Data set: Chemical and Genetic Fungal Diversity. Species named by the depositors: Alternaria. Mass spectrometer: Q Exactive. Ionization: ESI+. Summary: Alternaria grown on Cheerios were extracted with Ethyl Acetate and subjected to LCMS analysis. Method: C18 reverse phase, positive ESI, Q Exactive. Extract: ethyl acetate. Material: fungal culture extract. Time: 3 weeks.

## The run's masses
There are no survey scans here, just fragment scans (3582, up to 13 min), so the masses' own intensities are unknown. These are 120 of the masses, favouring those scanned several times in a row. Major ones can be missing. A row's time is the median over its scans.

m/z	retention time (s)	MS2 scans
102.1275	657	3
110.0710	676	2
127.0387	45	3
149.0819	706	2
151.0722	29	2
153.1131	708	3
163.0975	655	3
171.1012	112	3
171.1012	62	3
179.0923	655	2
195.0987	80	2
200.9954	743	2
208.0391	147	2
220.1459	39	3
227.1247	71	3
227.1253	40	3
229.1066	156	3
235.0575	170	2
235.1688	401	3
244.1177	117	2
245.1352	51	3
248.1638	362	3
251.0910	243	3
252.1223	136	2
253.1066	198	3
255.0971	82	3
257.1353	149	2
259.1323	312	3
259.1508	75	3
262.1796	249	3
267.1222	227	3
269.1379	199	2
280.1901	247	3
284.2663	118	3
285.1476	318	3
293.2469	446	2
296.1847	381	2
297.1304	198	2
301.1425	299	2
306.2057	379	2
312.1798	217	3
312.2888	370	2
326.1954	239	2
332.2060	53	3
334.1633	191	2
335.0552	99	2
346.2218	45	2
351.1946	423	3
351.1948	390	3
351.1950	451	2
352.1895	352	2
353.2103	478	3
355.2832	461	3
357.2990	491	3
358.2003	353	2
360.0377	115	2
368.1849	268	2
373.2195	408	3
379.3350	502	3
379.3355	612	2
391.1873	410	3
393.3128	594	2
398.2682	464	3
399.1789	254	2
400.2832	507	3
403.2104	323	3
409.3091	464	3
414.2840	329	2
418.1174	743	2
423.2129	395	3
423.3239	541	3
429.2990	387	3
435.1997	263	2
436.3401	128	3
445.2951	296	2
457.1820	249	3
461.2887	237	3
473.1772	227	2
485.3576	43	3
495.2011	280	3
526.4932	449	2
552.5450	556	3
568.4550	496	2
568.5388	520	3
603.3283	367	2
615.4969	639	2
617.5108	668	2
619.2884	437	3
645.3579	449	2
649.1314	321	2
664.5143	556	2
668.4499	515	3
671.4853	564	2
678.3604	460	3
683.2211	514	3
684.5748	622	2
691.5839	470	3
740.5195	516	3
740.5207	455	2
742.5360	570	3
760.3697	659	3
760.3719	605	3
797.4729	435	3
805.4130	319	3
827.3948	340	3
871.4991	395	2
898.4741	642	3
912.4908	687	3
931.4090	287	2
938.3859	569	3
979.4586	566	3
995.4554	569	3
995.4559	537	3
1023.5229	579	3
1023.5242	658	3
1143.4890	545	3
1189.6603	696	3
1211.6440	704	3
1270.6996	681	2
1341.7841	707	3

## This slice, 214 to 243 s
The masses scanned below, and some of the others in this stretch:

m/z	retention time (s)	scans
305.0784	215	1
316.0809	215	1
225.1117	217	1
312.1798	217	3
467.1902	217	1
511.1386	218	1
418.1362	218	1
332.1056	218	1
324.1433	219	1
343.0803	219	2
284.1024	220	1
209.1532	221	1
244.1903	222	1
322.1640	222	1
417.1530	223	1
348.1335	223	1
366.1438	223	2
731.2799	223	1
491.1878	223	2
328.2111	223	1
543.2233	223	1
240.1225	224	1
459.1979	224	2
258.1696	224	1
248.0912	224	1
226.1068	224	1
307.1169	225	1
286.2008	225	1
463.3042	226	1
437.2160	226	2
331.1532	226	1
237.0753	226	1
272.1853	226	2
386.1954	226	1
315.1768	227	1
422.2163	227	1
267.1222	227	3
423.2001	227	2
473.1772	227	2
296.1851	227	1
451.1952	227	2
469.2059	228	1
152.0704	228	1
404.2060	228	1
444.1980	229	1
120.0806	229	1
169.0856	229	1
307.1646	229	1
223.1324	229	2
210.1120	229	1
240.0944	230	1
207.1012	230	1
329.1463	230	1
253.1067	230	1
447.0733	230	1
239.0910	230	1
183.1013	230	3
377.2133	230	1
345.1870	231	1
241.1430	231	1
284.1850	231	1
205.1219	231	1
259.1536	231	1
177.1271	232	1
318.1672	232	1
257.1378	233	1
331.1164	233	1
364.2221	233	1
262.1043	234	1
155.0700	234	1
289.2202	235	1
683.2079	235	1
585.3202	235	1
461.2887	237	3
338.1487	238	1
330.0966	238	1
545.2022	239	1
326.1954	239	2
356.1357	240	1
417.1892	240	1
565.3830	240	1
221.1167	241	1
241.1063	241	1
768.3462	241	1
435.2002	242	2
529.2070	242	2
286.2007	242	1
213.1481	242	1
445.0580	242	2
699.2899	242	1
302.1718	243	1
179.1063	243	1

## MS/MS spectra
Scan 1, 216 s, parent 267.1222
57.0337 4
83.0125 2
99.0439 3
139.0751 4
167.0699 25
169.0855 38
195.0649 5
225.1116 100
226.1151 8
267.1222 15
C14H19O5+; most likely C14H18O5 as [M+H]+. No structure assigned.
Ranked candidates for C14H18O5 [M+H]+: CC(=O)C(C)C(=O)C(C)c1oc(=O)c(C)c(O)c1C (in silico) (0.11); not listed (0.89)
Peak formulas, by exact mass: 57.0337 = C3H5O+; 139.0751 = C8H11O2+ (loss of C6H8O3); 167.0699 = C9H11O3+ (loss of C5H8O2); 169.0855 = C9H13O3+ (loss of C5H6O2); 195.0649 = C10H11O4+ (loss of C4H8O); 225.1116 = C12H17O4+ (loss of C2H2O); 267.1222 = precursor

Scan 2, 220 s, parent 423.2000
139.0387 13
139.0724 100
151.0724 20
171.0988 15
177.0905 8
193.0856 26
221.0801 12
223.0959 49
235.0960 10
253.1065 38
Ion formula probably C22H31O8+.
Peak formulas, by exact mass: 139.0387 = C7H7O3+; 177.0905 = C11H13O2+; 193.0856 = C11H13O3+; 221.0801 = C12H13O4+; 223.0959 = C12H15O4+; 235.0960 = C13H15O4+ (loss of C9H16O4); 253.1065 = C13H17O5+ (loss of C9H14O3)

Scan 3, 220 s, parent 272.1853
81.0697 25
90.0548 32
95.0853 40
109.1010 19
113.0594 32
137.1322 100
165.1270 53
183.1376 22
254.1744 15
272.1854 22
Composition C14H26NO4+; not identified further.
Peak formulas, by exact mass: 81.0697 = C6H9+ (loss of C8H17NO4); 90.0548 = C3H8NO2+ (loss of C11H18O2); 95.0853 = C7H11+ (loss of C7H15NO4); 109.1010 = C8H13+ (loss of C6H13NO4); 113.0594 = C6H9O2+ (loss of C8H17NO2); 137.1322 = C10H17+ (loss of C4H9NO4); 165.1270 = C11H17O+ (loss of C3H9NO3); 183.1376 = C11H19O2+ (loss of C3H7NO2); 254.1744 = C14H24NO3+ (loss of H2O); 272.1854 = precursor

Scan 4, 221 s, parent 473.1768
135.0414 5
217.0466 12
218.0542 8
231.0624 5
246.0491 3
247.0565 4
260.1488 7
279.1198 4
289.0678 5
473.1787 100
C23H30NaO9+; most likely C23H30O9 as [M+Na]+. No structure assigned.
Peak formulas, by exact mass: 135.0414 = C6H8NaO2+; 217.0466 = C10H10NaO4+; 218.0542 = C10H11NaO4+•; 231.0624 = C11H12NaO4+; 246.0491 = C11H11NaO5+•; 247.0565 = C11H12NaO5+; 279.1198 = C13H20NaO5+ (loss of C10H10O4); 289.0678 = C13H14NaO6+ (loss of C10H16O3); 473.1787 = precursor

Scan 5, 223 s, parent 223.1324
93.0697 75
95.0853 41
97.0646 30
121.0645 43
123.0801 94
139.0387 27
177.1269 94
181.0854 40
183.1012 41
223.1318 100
Composition C13H19O3+; not identified further.
Peak formulas, by exact mass: 93.0697 = C7H9+ (loss of C6H10O3); 95.0853 = C7H11+ (loss of C6H8O3); 97.0646 = C6H9O+ (loss of C7H10O2); 121.0645 = C8H9O+ (loss of C5H10O2); 123.0801 = C8H11O+ (loss of C5H8O2); 139.0387 = C7H7O3+ (loss of C6H12); 177.1269 = C12H17O+ (loss of CH2O2); 181.0854 = C10H13O3+ (loss of C3H6); 183.1012 = C10H15O3+ (loss of C3H4); 223.1318 = precursor

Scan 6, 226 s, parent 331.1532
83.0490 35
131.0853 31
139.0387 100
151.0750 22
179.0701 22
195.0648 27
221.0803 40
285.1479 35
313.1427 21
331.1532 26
Composition C19H23O5+; not identified further.
Peak formulas, by exact mass: 83.0490 = C5H7O+; 131.0853 = C10H11+; 139.0387 = C7H7O3+ (loss of C12H16O2); 151.0750 = C9H11O2+ (loss of C10H12O3); 179.0701 = C10H11O3+ (loss of C9H12O2); 195.0648 = C10H11O4+ (loss of C9H12O); 221.0803 = C12H13O4+ (loss of C7H10O); 285.1479 = C18H21O3+ (loss of CH2O2); 313.1427 = C19H21O4+ (loss of H2O); 331.1532 = precursor

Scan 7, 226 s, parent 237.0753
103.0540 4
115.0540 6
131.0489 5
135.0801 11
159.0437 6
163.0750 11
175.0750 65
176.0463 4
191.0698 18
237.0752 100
C12H13O5+; most likely C12H12O5 as [M+H]+. No structure assigned.
Ranked candidates for C12H12O5 [M+H]+: Herbarin A, COc1cc(=O)oc(C=CC=CC(=O)O)c1C (0.23); not listed (0.77)
Peak formulas, by exact mass: 103.0540 = C8H7+ (loss of C4H6O5); 115.0540 = C9H7+ (loss of C3H6O5); 131.0489 = C9H7O+ (loss of C3H6O4); 135.0801 = C9H11O+ (loss of C3H2O4); 159.0437 = C10H7O2+ (loss of C2H6O3); 163.0750 = C10H11O2+ (loss of C2H2O3); 175.0750 = C11H11O2+ (loss of CH2O3); 191.0698 = C11H11O3+ (loss of CH2O2); 237.0752 = precursor

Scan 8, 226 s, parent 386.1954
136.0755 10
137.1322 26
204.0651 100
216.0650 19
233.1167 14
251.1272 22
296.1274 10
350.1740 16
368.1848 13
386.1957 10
Composition C22H28NO5+; not identified further.
Peak formulas, by exact mass: 136.0755 = C8H10NO+; 137.1322 = C10H17+; 204.0651 = C11H10NO3+ (loss of C11H18O2); 216.0650 = C12H10NO3+ (loss of C10H18O2); 233.1167 = C14H17O3+ (loss of C8H11NO2); 251.1272 = C14H19O4+ (loss of C8H9NO); 296.1274 = C18H18NO3+ (loss of C4H10O2); 350.1740 = C22H24NO3+ (loss of 2 H2O); 368.1848 = C22H26NO4+ (loss of H2O); 386.1957 = precursor

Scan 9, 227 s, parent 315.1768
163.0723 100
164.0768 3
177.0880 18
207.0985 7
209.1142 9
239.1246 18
Composition C12H23N6O4+; not identified further. Another ion of the same compound would help confirm this.
Peak formulas, by exact mass: 163.0723 = C6H7N6+; 209.1142 = C8H13N6O+ (loss of C4H10O3); 239.1246 = C9H15N6O2+ (loss of C3H8O2)

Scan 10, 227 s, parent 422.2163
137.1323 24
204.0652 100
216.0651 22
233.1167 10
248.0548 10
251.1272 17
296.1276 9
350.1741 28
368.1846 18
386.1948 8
C22H32NO7+; most likely C22H31NO7 as [M+H]+. No structure assigned.
Peak formulas, by exact mass: 137.1323 = C10H17+; 204.0652 = C11H10NO3+; 216.0651 = C12H10NO3+; 233.1167 = C14H17O3+ (loss of C8H15NO4); 248.0548 = C12H10NO5+ (loss of C10H22O2); 251.1272 = C14H19O4+ (loss of C8H13NO3); 350.1741 = C22H24NO3+; 368.1846 = C22H26NO4+ (loss of 3 H2O); 386.1948 = C22H28NO5+ (loss of 2 H2O)

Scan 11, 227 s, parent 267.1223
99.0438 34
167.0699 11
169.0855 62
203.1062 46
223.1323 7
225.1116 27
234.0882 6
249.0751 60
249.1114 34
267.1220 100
C14H19O5+; most likely C14H18O5 as [M+H]+. No structure assigned.
Ranked candidates for C14H18O5 [M+H]+: CC(=O)C(C)C(=O)C(C)c1oc(=O)c(C)c(O)c1C (in silico) (0.11); not listed (0.89)
Peak formulas, by exact mass: 99.0438 = C5H7O2+ (loss of C9H12O3); 167.0699 = C9H11O3+ (loss of C5H8O2); 169.0855 = C9H13O3+ (loss of C5H6O2); 203.1062 = C13H15O2+ (loss of CH2O2 + H2O); 223.1323 = C13H19O3+ (loss of CO2); 225.1116 = C12H17O4+ (loss of C2H2O); 249.1114 = C14H17O4+ (loss of H2O); 267.1220 = precursor

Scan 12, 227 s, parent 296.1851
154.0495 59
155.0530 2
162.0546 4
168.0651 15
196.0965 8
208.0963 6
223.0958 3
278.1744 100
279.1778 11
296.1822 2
C16H26NO4+; most likely C16H25NO4 as [M+H]+. No structure assigned. Likely class: Pyridines and derivatives.
Peak formulas, by exact mass: 154.0495 = C7H8NO3+ (loss of C9H18O); 168.0651 = C8H10NO3+ (loss of C8H16O); 196.0965 = C10H14NO3+ (loss of C6H12O); 208.0963 = C11H14NO3+ (loss of C5H12O); 278.1744 = C16H24NO3+ (loss of H2O); 296.1822 = precursor

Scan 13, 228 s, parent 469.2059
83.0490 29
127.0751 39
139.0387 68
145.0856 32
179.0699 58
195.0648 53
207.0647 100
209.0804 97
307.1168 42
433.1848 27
C23H33O10+; most likely C23H32O10 as [M+H]+. No structure assigned.
Peak formulas, by exact mass: 83.0490 = C5H7O+; 127.0751 = C7H11O2+; 139.0387 = C7H7O3+; 145.0856 = C7H13O3+; 179.0699 = C10H11O3+; 195.0648 = C10H11O4+; 207.0647 = C11H11O4+; 209.0804 = C11H13O4+; 307.1168 = C16H19O6+ (loss of C7H14O4); 433.1848 = C23H29O8+ (loss of 2 H2O)

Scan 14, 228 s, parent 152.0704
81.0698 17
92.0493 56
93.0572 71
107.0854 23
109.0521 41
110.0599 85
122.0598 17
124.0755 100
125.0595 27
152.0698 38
Composition C8H10NO2+; not identified further.
Peak formulas, by exact mass: 81.0698 = C6H9+ (loss of C2HNO2); 92.0493 = C6H6N+ (loss of C2H4O2); 93.0572 = C6H7N+•; 109.0521 = C6H7NO+•; 110.0599 = C6H8NO+ (loss of C2H2O); 122.0598 = C7H8NO+ (loss of CH2O); 124.0755 = C7H10NO+ (loss of CO); 125.0595 = C7H9O2+ (loss of HCN); 152.0698 = precursor

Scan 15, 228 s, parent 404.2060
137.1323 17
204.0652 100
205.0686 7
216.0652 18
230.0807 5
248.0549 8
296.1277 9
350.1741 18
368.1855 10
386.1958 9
Elutes with scan 10, and the two masses fit one molecule, C22H31NO7, as [M+H]+ there and [M+H-H2O]+ here. So this ion is probably C22H30NO6+.
Peak formulas, by exact mass: 137.1323 = C10H17+; 204.0652 = C11H10NO3+; 216.0652 = C12H10NO3+ (loss of C10H20O3); 230.0807 = C13H12NO3+ (loss of C9H18O3); 248.0549 = C12H10NO5+ (loss of C10H20O); 350.1741 = C22H24NO3+ (loss of 3 H2O); 368.1855 = C22H26NO4+ (loss of 2 H2O); 386.1958 = C22H28NO5+ (loss of H2O)

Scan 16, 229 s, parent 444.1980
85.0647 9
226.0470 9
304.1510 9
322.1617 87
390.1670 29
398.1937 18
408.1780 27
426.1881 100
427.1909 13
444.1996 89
Comes out with scan 10, and the two masses fit one molecule, C22H31NO7, as [M+H]+ there and [M+Na]+ here. The ion is then C22H31NNaO7+.
Peak formulas, by exact mass: 85.0647 = C5H9O+; 226.0470 = C11H9NNaO3+; 304.1510 = C15H23NNaO4+ (loss of C7H8O3); 322.1617 = C15H25NNaO5+ (loss of C7H6O2); 398.1937 = C21H29NNaO5+ (loss of CH2O2); 426.1881 = C22H29NNaO6+ (loss of H2O); 444.1996 = precursor

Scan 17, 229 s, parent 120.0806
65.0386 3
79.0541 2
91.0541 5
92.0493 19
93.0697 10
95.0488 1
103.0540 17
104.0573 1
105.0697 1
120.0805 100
Composition C8H10N+; not identified further.
Peak formulas, by exact mass: 65.0386 = C5H5+ (loss of C3H5N); 79.0541 = C6H7+ (loss of C2H3N); 91.0541 = C7H7+ (loss of CH3N); 92.0493 = C6H6N+ (loss of C2H4); 93.0697 = C7H9+ (loss of HCN); 103.0540 = C8H7+ (loss of NH3); 120.0805 = precursor

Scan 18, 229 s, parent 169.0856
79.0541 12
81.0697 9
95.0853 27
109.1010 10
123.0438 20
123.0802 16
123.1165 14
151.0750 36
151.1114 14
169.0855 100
Composition C9H13O3+; not identified further.
Peak formulas, by exact mass: 79.0541 = C6H7+ (loss of C3H6O3); 81.0697 = C6H9+ (loss of C3H4O3); 95.0853 = C7H11+ (loss of C2H2O3); 123.0438 = C7H7O2+ (loss of C2H6O); 123.0802 = C8H11O+ (loss of CH2O2); 151.0750 = C9H11O2+ (loss of H2O); 169.0855 = precursor

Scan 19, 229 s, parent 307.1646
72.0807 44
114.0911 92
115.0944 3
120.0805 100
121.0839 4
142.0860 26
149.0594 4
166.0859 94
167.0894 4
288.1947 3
Tentatively Acetyl-valyl-phenylalanine, CC(=O)NC(C(=O)NC(Cc1ccccc1)C(=O)O)C(C)C or a related isomer (C16H22N2O4, [M+H]+). Likely class: Carboxylic acids and derivatives.
Peak formulas, by exact mass: 72.0807 = C4H10N+; 114.0911 = C6H12NO+ (loss of C10H11NO3); 120.0805 = C8H10N+ (loss of C8H13NO4); 142.0860 = C7H12NO2+ (loss of C9H11NO2); 149.0594 = C9H9O2+ (loss of C7H14N2O2); 166.0859 = C9H12NO2+ (loss of C7H11NO2)

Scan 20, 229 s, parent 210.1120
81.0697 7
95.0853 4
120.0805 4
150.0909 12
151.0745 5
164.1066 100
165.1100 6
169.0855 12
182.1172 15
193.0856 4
Composition C11H16NO3+; not identified further.
Peak formulas, by exact mass: 81.0697 = C6H9+ (loss of C5H7NO3); 120.0805 = C8H10N+ (loss of C3H6O3); 150.0909 = C9H12NO+ (loss of C2H4O2); 151.0745 = C9H11O2+ (loss of C2H5NO); 164.1066 = C10H14NO+ (loss of CH2O2); 169.0855 = C9H13O3+ (loss of C2H3N); 182.1172 = C10H16NO2+ (loss of CO); 193.0856 = C11H13O3+ (loss of NH3)

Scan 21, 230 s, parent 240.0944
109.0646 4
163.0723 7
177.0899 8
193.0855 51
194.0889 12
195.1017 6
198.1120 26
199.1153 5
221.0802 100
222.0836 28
C12H15O5+; most likely C12H14O5 as [M+H]+. No structure assigned. The selected precursor is its M+1 isotope peak.

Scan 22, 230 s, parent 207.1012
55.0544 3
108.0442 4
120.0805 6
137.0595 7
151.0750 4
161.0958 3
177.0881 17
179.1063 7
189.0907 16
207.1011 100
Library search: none. Formula: undetermined. Losses from the precursor: H2O to 189.0907, CO to 179.1063, CH2O2 to 161.0958. Small ions: 55.0544 C4H7+.

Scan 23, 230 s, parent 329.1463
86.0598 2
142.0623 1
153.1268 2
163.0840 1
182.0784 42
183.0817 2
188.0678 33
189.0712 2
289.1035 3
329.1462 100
Appears at about the same time as scan 19, and together they fit one molecule, C16H22N2O4, as [M+H]+ there and [M+Na]+ here. The ion is then C16H22N2NaO4+.
Ranked candidates for C16H22N2O4 [M+Na]+: Acetyl-valyl-phenylalanine, CC(=O)NC(C(=O)NC(Cc1ccccc1)C(=O)O)C(C)C (0.28); not listed (0.72)
Peak formulas, by exact mass: 153.1268 = C10H17O+ (loss of C6H5N2NaO3); 182.0784 = C7H13NNaO3+ (loss of C9H9NO); 188.0678 = C9H11NNaO2+ (loss of C7H11NO2); 329.1462 = precursor

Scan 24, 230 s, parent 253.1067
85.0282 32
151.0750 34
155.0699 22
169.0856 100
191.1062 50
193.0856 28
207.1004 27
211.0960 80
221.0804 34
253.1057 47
C13H17O5+; most likely C13H16O5 as [M+H]+. No structure assigned.
Peak formulas, by exact mass: 85.0282 = C4H5O2+ (loss of C9H12O3); 151.0750 = C9H11O2+ (loss of C4H6O3); 155.0699 = C8H11O3+ (loss of C5H6O2); 169.0856 = C9H13O3+ (loss of C4H4O2); 191.1062 = C12H15O2+ (loss of CH2O3); 193.0856 = C11H13O3+ (loss of C2H4O2); 207.1004 = C12H15O3+ (loss of CH2O2); 211.0960 = C11H15O4+ (loss of C2H2O); 221.0804 = C12H13O4+ (loss of CH4O); 253.1057 = precursor

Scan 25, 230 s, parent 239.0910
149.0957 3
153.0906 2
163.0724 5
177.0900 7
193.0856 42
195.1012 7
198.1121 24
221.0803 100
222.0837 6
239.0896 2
C12H15O5+; most likely C12H14O5 as [M+H]+. No structure assigned.
Peak formulas, by exact mass: 177.0900 = C11H13O2+ (loss of CH2O3); 193.0856 = C11H13O3+ (loss of CH2O2); 195.1012 = C11H15O3+ (loss of CO2); 221.0803 = C12H13O4+ (loss of H2O); 239.0896 = precursor

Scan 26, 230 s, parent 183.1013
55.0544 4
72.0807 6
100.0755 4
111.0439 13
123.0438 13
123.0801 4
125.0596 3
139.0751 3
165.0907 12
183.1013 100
Composition C10H15O3+; not identified further.
Peak formulas, by exact mass: 55.0544 = C4H7+ (loss of C6H8O3); 111.0439 = C6H7O2+ (loss of C4H8O); 123.0438 = C7H7O2+ (loss of C3H8O); 123.0801 = C8H11O+ (loss of C2H4O2); 125.0596 = C7H9O2+ (loss of C3H6O); 139.0751 = C8H11O2+ (loss of C2H4O); 165.0907 = C10H13O2+ (loss of H2O); 183.1013 = precursor

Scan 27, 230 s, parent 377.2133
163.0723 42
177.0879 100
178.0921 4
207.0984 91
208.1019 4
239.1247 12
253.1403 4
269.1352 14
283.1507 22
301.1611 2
C14H28N6O6, [M+H]+, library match (level 2). SMILES COCN(CO)c1nc(N(COC)COC)nc(N(COC)COC)n1.
Peak formulas, by exact mass: 163.0723 = C6H7N6+; 177.0879 = C7H9N6+; 207.0984 = C8H11N6O+; 283.1507 = C11H19N6O3+; 301.1611 = C11H21N6O4+ (loss of C3H8O2)

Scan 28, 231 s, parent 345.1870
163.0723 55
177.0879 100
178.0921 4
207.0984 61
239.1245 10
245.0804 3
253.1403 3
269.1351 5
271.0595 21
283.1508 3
Ion formula probably C15H30NaO7+. Another ion of the same compound would help confirm this.
Peak formulas, by exact mass: 239.1245 = C11H20NaO4+ (loss of C4H10O3); 269.1351 = C12H22NaO5+ (loss of C3H8O2)

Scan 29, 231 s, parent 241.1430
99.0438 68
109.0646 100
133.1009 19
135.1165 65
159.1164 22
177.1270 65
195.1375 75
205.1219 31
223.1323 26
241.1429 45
Composition C13H21O4+; not identified further.
Peak formulas, by exact mass: 99.0438 = C5H7O2+ (loss of C8H14O2); 109.0646 = C7H9O+ (loss of C6H12O3); 133.1009 = C10H13+ (loss of C3H8O4); 135.1165 = C10H15+ (loss of C3H6O4); 159.1164 = C12H15+; 177.1270 = C12H17O+ (loss of CH2O2 + H2O); 195.1375 = C12H19O2+ (loss of CH2O2); 205.1219 = C13H17O2+ (loss of 2 H2O); 223.1323 = C13H19O3+ (loss of H2O); 241.1429 = precursor

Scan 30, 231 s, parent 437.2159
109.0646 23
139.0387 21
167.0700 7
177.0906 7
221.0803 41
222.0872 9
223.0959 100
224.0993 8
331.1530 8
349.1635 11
C23H33O8+; most likely C23H32O8 as [M+H]+. No structure assigned.
Ranked candidates for C23H32O8 [M+H]+: 10,11-dihydroxy-citreoviridin, COc1cc(=O)oc(C=CC=CC(O)C(O)C(C)=CC2(C)OC(C)C(C)(O)C2O)c1C (0.38); CCC1OC2(C)C(O)C(CC(O)C=CC=Cc3oc(=O)cc(OC)c3C)OC1(C)C2O (0.08); not listed (0.54)
Peak formulas, by exact mass: 109.0646 = C7H9O+; 139.0387 = C7H7O3+; 167.0700 = C9H11O3+; 177.0906 = C11H13O2+; 221.0803 = C12H13O4+; 223.0959 = C12H15O4+; 331.1530 = C19H23O5+ (loss of C4H10O3); 349.1635 = C19H25O6+ (loss of C4H8O2)

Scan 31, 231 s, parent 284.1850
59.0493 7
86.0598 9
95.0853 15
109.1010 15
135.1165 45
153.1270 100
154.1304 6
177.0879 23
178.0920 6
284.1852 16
Composition C15H26NO4+; not identified further.
Peak formulas, by exact mass: 59.0493 = C3H7O+; 95.0853 = C7H11+ (loss of C8H15NO4); 109.1010 = C8H13+ (loss of C7H13NO4); 135.1165 = C10H15+ (loss of C5H11NO4); 153.1270 = C10H17O+ (loss of C5H9NO3); 284.1852 = precursor

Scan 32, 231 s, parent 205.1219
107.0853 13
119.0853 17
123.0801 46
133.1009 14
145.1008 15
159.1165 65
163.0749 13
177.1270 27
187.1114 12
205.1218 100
Composition C13H17O2+; not identified further.
Peak formulas, by exact mass: 107.0853 = C8H11+ (loss of C5H6O2); 119.0853 = C9H11+ (loss of C4H6O2); 123.0801 = C8H11O+ (loss of C5H6O); 133.1009 = C10H13+ (loss of C3H4O2); 145.1008 = C11H13+ (loss of C2H4O2); 159.1165 = C12H15+ (loss of CH2O2); 163.0749 = C10H11O2+ (loss of C3H6); 177.1270 = C12H17O+ (loss of CO); 187.1114 = C13H15O+ (loss of H2O); 205.1218 = precursor

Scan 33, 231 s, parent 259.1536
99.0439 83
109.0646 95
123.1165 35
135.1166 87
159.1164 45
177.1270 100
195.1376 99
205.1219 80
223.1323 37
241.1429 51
C13H23O5+; most likely C13H22O5 as [M+H]+. No structure assigned.
Peak formulas, by exact mass: 99.0439 = C5H7O2+ (loss of C8H16O3); 109.0646 = C7H9O+ (loss of C6H14O4); 123.1165 = C9H15+ (loss of C4H8O5); 135.1166 = C10H15+ (loss of C3H8O5); 159.1164 = C12H15+; 177.1270 = C12H17O+; 195.1376 = C12H19O2+ (loss of CH2O2 + H2O); 205.1219 = C13H17O2+ (loss of 3 H2O); 223.1323 = C13H19O3+ (loss of 2 H2O); 241.1429 = C13H21O4+ (loss of H2O)

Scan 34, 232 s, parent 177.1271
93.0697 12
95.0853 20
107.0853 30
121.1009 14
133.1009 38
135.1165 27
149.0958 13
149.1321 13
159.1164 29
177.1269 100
Composition C12H17O+; not identified further.
Peak formulas, by exact mass: 93.0697 = C7H9+ (loss of C5H8O); 95.0853 = C7H11+ (loss of C5H6O); 107.0853 = C8H11+ (loss of C4H6O); 121.1009 = C9H13+ (loss of C3H4O); 133.1009 = C10H13+ (loss of C2H4O); 135.1165 = C10H15+ (loss of C2H2O); 149.0958 = C10H13O+ (loss of C2H4); 149.1321 = C11H17+ (loss of CO); 159.1164 = C12H15+ (loss of H2O); 177.1269 = precursor

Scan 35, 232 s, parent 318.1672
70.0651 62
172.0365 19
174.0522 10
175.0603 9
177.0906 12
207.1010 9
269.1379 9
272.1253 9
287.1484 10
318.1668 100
Elutes with scan 12, and together they fit one molecule, C16H25NO4, as [M+H]+ there and [M+Na]+ here. So this ion is probably C16H25NNaO4+.
Peak formulas, by exact mass: 70.0651 = C4H8N+; 172.0365 = C8H7NNaO2+ (loss of C8H18O2); 174.0522 = C8H9NNaO2+ (loss of C8H16O2); 175.0603 = C8H10NNaO2+•; 177.0906 = C11H13O2+ (loss of C5H12NNaO2); 207.1010 = C12H15O3+ (loss of C4H10NNaO); 272.1253 = C14H19NNaO3+ (loss of C2H6O); 287.1484 = C15H22NNaO3+•; 318.1668 = precursor

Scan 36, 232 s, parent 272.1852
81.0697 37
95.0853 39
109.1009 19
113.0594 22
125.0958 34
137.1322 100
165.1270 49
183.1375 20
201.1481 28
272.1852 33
Composition C14H26NO4+; not identified further.
Peak formulas, by exact mass: 81.0697 = C6H9+ (loss of C8H17NO4); 95.0853 = C7H11+ (loss of C7H15NO4); 109.1009 = C8H13+ (loss of C6H13NO4); 113.0594 = C6H9O2+ (loss of C8H17NO2); 125.0958 = C8H13O+ (loss of C6H13NO3); 137.1322 = C10H17+ (loss of C4H9NO4); 165.1270 = C11H17O+ (loss of C3H9NO3); 183.1375 = C11H19O2+ (loss of C3H7NO2); 201.1481 = C11H21O3+ (loss of C3H5NO); 272.1852 = precursor

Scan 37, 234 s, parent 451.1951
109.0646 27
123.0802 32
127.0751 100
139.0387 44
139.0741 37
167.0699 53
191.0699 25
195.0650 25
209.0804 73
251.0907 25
This mass peaks at the same time as that of scan 4, and together they fit one molecule, C23H30O9, as [M+Na]+ there and [M+H]+ here. So this ion is probably C23H31O9+.
Peak formulas, by exact mass: 109.0646 = C7H9O+; 123.0802 = C8H11O+; 127.0751 = C7H11O2+; 139.0387 = C7H7O3+; 167.0699 = C9H11O3+; 191.0699 = C11H11O3+; 195.0650 = C10H11O4+; 209.0804 = C11H13O4+; 251.0907 = C13H15O5+

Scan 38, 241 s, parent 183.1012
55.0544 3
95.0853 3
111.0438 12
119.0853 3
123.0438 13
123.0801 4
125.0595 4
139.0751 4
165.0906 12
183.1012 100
C10H15O3+; most likely C10H14O3 as [M+H]+. No structure assigned.
Peak formulas, by exact mass: 55.0544 = C4H7+ (loss of C6H8O3); 95.0853 = C7H11+ (loss of C3H4O3); 111.0438 = C6H7O2+ (loss of C4H8O); 119.0853 = C9H11+ (loss of CH2O2 + H2O); 123.0438 = C7H7O2+ (loss of C3H8O); 123.0801 = C8H11O+ (loss of C2H4O2); 125.0595 = C7H9O2+ (loss of C3H6O); 139.0751 = C8H11O2+ (loss of C2H4O); 165.0906 = C10H13O2+ (loss of H2O); 183.1012 = precursor

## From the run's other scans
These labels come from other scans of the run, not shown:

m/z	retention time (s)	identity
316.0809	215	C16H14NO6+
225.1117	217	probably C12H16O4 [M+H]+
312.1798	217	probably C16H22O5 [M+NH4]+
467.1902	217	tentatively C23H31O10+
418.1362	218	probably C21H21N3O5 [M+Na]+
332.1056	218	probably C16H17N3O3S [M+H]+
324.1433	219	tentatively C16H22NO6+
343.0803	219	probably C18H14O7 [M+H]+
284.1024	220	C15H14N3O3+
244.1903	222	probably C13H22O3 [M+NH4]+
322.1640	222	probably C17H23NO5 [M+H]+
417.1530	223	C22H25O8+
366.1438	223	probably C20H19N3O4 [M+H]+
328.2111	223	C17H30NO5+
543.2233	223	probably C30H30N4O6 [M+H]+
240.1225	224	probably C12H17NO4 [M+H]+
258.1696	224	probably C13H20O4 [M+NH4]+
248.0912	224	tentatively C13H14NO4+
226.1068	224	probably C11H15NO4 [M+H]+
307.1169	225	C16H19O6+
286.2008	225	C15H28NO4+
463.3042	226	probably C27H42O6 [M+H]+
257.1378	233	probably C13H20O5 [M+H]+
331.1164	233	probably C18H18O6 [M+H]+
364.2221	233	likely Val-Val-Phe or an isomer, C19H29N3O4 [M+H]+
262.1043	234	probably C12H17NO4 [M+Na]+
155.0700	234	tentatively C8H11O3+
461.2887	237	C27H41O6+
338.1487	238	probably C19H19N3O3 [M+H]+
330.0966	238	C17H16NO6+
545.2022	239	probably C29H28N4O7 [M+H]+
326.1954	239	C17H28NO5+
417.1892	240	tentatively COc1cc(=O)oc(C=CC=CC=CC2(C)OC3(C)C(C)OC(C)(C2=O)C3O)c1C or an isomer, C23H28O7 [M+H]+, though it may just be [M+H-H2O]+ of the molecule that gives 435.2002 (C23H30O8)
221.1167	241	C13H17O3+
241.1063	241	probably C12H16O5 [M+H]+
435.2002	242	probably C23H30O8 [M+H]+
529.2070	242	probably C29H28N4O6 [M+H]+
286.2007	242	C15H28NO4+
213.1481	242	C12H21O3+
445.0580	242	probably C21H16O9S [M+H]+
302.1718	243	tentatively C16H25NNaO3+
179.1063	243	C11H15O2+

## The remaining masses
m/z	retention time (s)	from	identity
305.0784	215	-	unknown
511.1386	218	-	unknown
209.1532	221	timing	probably [M+H-H2O]+ of the molecule that gives 244.1903 (C13H22O3)
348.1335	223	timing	probably [M+H-H2O]+ of the molecule that gives 366.1438 (C20H19N3O4)
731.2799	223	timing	probably [2M+H]+ of the molecule that gives 366.1438 (C20H19N3O4)
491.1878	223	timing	probably [M+Na]+ of the molecule that gives 469.2059 (C23H32O10)
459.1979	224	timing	probably [M+Na]+ of the molecule that gives 437.2160 (C23H32O8)
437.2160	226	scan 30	probably C23H32O8 [M+H]+
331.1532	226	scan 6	C19H23O5+
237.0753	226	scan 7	probably C12H12O5 [M+H]+
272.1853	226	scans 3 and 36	C14H26NO4+
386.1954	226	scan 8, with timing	probably [M+H-2H2O]+ of the molecule that gives 422.2163 (C22H31NO7)
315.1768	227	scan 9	probably C12H23N6O4+
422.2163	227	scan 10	probably C22H31NO7 [M+H]+
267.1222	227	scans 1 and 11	probably C14H18O5 [M+H]+
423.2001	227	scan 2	tentatively C22H31O8+
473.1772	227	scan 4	probably C23H30O9 [M+Na]+
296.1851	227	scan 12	probably C16H25NO4 [M+H]+
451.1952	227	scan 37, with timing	probably [M+H-H2O]+ of the molecule that gives 469.2059 (C23H32O10)
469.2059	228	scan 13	probably C23H32O10 [M+H]+
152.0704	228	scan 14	C8H10NO2+
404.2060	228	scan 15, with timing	probably [M+H-H2O]+ of the molecule that gives 422.2163 (C22H31NO7)
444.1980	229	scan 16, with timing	probably [M+Na]+ of the molecule that gives 422.2163 (C22H31NO7)
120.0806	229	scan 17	C8H10N+
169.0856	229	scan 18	C9H13O3+
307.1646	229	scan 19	tentatively Acetyl-valyl-phenylalanine or an isomer, C16H22N2O4 [M+H]+
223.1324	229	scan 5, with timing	probably [M+H-2H2O]+ of the molecule that gives 259.1536 (C13H22O5)
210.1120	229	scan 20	C11H16NO3+
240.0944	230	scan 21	perhaps an isotope peak of C12H15O5+
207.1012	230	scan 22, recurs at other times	unknown (perhaps background, or a peak's tail)
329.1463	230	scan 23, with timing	probably [M+Na]+ of the molecule that gives 307.1646 (tentatively Acetyl-valyl-phenylalanine or an isomer)
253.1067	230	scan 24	probably C13H16O5 [M+H]+
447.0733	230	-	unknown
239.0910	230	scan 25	probably C12H14O5 [M+H]+
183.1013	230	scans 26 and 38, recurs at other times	probably C10H14O3 [M+H]+ (perhaps background, or a peak's tail)
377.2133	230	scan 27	putatively COCN(CO)c1nc(N(COC)COC)nc(N(COC)COC)n1, C14H28N6O6 [M+H]+, usually a lab contaminant
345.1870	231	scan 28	tentatively C15H30NaO7+
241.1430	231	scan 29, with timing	probably [M+H-H2O]+ of the molecule that gives 259.1536 (C13H22O5)
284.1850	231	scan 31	C15H26NO4+
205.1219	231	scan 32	C13H17O2+
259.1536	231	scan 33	probably C13H22O5 [M+H]+
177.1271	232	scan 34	C12H17O+
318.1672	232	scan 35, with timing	probably [M+Na]+ of the molecule that gives 296.1851 (C16H25NO4)
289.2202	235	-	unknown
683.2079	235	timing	probably [2M+Na]+ of the molecule that gives 331.1164 (C18H18O6)
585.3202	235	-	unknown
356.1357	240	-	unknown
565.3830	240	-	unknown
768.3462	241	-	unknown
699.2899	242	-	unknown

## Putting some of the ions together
- At 222 s, 2 masses probably come from one molecule, C13H22O3: 244.1903 [M+NH4]+ and 209.1532 [M+H-H2O]+.
- At 223 s, 3 masses probably come from one molecule, C20H19N3O4: 366.1438 [M+H]+, 348.1335 [M+H-H2O]+ and 731.2799 [2M+H]+.
- At 226 s, 2 masses probably come from one molecule, C23H32O8: 437.2160 [M+H]+ and 459.1979 [M+Na]+.
- At 227 s, 4 masses probably come from one molecule, C22H31NO7: 422.2163 [M+H]+, 444.1980 [M+Na]+, 404.2060 [M+H-H2O]+ and 386.1954 [M+H-2H2O]+.
- At 227 s, 2 masses probably come from one molecule, C16H25NO4: 296.1851 [M+H]+ and 318.1672 [M+Na]+.
- At 228 s, 3 masses probably come from one molecule, C23H32O10: 469.2059 [M+H]+, 491.1878 [M+Na]+ and 451.1952 [M+H-H2O]+.
- At 229 s, 2 masses probably come from one molecule, tentatively Acetyl-valyl-phenylalanine or an isomer (C16H22N2O4): 307.1646 [M+H]+ and 329.1463 [M+Na]+.
- At 231 s, 3 masses probably come from one molecule, C13H22O5: 259.1536 [M+H]+, 241.1430 [M+H-H2O]+ and 223.1324 [M+H-2H2O]+.
- At 233 s, 2 masses probably come from one molecule, C18H18O6: 331.1164 [M+H]+ and 683.2079 [2M+Na]+.